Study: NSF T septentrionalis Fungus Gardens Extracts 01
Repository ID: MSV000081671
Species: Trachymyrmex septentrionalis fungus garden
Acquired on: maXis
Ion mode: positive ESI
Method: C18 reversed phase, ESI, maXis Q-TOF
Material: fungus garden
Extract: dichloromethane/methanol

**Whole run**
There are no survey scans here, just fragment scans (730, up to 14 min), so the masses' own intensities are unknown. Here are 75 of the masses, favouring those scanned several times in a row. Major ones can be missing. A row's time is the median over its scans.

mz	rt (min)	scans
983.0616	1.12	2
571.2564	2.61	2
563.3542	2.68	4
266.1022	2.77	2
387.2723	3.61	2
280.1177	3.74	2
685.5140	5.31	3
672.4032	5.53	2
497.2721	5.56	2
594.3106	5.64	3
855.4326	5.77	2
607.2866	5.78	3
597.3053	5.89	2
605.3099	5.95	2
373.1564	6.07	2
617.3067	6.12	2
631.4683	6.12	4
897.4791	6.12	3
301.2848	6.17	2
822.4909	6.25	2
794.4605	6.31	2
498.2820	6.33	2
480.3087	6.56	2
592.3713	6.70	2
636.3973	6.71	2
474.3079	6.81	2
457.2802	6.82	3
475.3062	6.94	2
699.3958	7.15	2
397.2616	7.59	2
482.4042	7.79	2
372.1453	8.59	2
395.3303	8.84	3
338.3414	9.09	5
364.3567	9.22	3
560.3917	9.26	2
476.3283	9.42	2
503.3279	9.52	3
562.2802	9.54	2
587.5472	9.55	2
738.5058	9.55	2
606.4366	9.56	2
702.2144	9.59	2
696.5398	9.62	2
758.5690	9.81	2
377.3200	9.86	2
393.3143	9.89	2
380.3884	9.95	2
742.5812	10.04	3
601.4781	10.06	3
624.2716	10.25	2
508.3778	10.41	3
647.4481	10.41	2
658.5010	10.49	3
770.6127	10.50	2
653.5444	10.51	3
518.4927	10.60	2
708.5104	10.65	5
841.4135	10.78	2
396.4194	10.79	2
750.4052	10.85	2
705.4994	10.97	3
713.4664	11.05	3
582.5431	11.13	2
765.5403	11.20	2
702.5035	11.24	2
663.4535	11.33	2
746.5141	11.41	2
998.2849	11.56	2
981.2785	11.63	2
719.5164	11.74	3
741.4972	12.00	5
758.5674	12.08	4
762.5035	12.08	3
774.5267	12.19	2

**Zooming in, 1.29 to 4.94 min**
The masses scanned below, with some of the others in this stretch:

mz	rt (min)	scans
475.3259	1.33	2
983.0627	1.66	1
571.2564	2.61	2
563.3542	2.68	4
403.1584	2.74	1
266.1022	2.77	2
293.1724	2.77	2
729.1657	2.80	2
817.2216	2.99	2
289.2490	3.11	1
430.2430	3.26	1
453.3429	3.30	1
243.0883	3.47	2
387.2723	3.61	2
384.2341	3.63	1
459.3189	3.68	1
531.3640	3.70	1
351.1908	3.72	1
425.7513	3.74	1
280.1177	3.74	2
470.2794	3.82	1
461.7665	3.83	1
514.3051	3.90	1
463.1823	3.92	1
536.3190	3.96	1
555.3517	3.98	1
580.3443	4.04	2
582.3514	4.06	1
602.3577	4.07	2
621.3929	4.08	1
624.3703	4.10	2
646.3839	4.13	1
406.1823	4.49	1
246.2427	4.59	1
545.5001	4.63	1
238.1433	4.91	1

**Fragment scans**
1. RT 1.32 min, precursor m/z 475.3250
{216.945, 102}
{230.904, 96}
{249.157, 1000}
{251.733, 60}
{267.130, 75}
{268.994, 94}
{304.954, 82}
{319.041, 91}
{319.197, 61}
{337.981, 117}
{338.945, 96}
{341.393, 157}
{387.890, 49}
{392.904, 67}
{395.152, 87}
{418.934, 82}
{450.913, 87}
Best ion formula, uncertain: C24H44N4NaO4+. This ion alone may not settle the call. (p = 0.72).
Peaks:
249.157: C12H22N2NaO2+

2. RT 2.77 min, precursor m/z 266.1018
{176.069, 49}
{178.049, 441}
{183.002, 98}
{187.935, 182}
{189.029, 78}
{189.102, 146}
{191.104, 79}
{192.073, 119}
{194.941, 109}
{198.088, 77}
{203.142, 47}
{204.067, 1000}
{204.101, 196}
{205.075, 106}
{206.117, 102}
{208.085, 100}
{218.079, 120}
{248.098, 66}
Ion formula C13H16NO5+; adduct and structure open. A better scan would help confirm this.

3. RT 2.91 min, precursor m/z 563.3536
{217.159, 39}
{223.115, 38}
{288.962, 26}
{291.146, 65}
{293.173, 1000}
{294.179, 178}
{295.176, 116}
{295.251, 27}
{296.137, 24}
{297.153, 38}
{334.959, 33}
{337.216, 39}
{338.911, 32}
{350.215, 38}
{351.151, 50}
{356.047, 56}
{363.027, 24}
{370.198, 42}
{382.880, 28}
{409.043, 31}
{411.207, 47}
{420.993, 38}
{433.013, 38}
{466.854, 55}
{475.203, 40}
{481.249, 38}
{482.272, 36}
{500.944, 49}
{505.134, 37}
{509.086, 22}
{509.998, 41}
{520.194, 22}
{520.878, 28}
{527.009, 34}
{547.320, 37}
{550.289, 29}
Best ion formula, uncertain: C30H52NaO8+. A better scan would help confirm this. (p = 0.78)

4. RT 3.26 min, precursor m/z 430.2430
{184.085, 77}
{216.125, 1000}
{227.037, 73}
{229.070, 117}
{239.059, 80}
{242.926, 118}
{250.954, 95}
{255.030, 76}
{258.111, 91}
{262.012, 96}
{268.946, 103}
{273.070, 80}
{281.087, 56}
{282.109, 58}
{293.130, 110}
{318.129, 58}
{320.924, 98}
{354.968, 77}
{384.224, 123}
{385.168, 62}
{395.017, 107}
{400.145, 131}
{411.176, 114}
Best ion formula, uncertain: C21H36NO8+. A better scan would help confirm this.

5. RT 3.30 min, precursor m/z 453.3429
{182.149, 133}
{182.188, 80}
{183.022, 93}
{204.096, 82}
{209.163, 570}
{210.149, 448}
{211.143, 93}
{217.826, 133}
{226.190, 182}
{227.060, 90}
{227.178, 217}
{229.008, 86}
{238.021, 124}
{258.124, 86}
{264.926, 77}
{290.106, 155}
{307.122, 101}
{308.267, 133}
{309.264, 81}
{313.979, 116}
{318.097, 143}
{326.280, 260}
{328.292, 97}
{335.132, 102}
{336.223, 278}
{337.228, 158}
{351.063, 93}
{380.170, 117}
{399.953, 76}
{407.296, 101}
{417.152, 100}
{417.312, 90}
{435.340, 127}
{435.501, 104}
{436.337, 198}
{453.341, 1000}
Ion formula C24H45N4O4+; adduct and structure open. A better scan would help confirm this.

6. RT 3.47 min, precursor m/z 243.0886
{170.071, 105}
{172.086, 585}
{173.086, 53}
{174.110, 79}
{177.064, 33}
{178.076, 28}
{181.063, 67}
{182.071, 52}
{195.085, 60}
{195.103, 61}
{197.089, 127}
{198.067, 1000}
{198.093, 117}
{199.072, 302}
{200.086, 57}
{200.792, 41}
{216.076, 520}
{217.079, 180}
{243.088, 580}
Ion formula C12H11N4O2+; adduct and structure open. A better scan would help confirm this.

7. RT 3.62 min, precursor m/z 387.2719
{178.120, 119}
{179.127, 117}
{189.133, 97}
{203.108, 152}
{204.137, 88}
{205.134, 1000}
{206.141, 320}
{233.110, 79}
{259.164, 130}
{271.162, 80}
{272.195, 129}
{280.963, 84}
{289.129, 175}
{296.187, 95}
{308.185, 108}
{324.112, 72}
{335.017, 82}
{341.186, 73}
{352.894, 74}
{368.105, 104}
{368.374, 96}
Ion formula C20H36N4NaO2+; adduct and structure open. A better scan would help confirm this. (p = 0.95).
Peaks:
206.141: C12H18N2O+•
205.134: C12H17N2O+
179.127: C7H16N4Na+
178.120: C9H17NNaO+

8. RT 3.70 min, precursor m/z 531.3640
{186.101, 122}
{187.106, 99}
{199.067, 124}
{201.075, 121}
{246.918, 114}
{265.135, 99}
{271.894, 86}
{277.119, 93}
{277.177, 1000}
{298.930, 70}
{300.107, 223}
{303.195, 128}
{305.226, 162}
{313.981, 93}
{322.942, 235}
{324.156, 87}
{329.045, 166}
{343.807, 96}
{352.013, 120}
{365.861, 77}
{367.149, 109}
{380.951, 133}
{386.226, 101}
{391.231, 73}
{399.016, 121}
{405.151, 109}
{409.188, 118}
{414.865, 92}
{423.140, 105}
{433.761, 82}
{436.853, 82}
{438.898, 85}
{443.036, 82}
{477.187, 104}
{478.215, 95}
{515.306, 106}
Best ion formula, uncertain: C30H52NaO6+. Some main peaks are unassigned, so the spectrum may be mixed.

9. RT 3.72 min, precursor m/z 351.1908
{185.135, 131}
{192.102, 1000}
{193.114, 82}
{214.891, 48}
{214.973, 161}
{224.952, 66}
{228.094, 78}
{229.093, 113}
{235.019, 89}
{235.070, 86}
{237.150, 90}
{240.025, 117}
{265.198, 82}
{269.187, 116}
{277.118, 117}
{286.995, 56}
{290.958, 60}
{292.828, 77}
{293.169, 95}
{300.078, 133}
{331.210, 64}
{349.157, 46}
Best ion formula, uncertain: C18H27N2O5+. (p = 0.81).
Peaks:
277.118: C14H17N2O4+ (loss of C4H10O)
269.187: C14H25N2O3+ (loss of C4H2O2)
235.070: C11H11N2O4+
192.102: C11H14NO2+

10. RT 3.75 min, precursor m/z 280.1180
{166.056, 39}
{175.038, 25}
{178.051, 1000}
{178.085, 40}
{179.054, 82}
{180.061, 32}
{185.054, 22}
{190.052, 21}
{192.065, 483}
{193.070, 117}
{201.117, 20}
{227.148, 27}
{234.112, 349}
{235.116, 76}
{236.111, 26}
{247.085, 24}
Ion formula C14H18NO5+; adduct and structure open. A better scan would help confirm this.

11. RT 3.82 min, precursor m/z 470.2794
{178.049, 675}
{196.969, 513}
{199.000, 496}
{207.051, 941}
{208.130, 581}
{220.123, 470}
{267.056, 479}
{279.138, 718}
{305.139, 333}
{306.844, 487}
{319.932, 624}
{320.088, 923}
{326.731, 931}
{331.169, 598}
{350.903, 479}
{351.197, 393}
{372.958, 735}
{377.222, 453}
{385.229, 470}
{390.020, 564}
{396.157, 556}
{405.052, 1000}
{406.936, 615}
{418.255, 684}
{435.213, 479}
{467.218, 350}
Best ion formula, uncertain: C30H36N3O2+. A better scan would help confirm this. Some main peaks are unassigned, so the spectrum may be mixed.

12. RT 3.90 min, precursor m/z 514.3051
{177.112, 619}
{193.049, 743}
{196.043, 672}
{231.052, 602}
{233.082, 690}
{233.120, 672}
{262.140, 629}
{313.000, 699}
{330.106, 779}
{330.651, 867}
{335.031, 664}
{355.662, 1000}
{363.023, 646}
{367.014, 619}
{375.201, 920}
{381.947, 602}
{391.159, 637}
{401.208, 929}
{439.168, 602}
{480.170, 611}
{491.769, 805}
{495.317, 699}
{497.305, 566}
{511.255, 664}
Best ion formula, uncertain: C32H40N3O3+. A better scan would help confirm this.

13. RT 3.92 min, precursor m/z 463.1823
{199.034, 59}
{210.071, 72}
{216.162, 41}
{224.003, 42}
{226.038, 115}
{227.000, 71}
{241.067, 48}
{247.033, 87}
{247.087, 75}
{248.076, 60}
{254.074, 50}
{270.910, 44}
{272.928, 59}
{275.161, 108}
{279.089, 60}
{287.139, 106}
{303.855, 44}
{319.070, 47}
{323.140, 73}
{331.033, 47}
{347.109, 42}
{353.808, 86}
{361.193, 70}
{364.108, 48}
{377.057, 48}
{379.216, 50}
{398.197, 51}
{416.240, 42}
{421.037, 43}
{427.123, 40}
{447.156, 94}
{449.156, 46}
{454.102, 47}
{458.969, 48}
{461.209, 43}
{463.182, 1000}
Best ion formula, uncertain: C24H28N2NaO6+. This ion alone may not settle the call.

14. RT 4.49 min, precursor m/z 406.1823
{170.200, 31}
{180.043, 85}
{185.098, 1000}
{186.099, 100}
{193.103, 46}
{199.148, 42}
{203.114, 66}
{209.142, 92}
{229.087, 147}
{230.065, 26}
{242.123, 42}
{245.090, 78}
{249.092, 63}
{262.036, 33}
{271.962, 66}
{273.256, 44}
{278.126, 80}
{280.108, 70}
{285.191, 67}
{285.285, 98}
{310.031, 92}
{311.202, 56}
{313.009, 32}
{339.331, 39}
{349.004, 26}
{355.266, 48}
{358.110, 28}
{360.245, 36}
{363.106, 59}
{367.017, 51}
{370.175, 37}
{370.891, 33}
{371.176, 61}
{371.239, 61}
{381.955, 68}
Best ion formula, uncertain: C22H26F2NO4+. (p = 0.87).
Peaks:
249.092: C14H14FO3+
229.087: C11H14FO4+
199.148: C15H19+
193.103: C9H15F2O2+
185.098: C7H15F2O3+

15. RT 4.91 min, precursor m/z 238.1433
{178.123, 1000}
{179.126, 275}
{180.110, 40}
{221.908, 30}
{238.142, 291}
C13H20NO3+; most likely C13H19NO3 as [M+H]+. No structure assigned. (p = 0.78).
Peaks:
238.142: precursor
178.123: C11H16NO+ (loss of C2H4O2)

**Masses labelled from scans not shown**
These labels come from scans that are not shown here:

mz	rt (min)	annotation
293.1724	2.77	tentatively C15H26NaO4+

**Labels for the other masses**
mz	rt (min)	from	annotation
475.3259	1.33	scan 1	tentatively C24H44N4NaO4+
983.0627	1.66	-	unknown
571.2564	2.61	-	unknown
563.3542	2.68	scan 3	tentatively C30H52NaO8+
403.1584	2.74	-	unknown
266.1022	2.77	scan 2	probably C13H16NO5+
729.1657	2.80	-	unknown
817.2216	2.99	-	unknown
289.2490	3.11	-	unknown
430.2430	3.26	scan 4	tentatively C21H36NO8+
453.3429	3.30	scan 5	probably C24H45N4O4+
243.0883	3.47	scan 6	probably C12H11N4O2+
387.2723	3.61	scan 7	probably C20H36N4NaO2+
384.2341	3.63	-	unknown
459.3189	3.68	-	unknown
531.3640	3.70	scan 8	tentatively C30H52NaO6+ (the spectrum may be mixed)
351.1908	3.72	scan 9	tentatively C18H27N2O5+
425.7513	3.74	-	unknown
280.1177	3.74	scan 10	probably C14H18NO5+
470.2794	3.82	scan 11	tentatively C30H36N3O2+ (the spectrum may be mixed)
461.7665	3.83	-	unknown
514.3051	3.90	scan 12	tentatively C32H40N3O3+
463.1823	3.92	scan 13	tentatively C24H28N2NaO6+
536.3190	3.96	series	probably a PEG-type polymer or detergent, in a series 44.026 Da apart in neutral mass
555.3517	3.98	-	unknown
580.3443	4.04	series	probably a PEG-type polymer or detergent, in a series 44.026 Da apart in neutral mass
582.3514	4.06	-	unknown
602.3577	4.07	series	probably a PEG-type polymer or detergent, in a series 44.026 Da apart in neutral mass
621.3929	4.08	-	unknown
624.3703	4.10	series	probably a PEG-type polymer or detergent, in a series 44.026 Da apart in neutral mass
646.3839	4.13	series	probably a PEG-type polymer or detergent, in a series 44.026 Da apart in neutral mass
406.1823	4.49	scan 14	tentatively C22H26F2NO4+
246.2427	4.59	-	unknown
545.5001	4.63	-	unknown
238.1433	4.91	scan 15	probably C13H19NO3 [M+H]+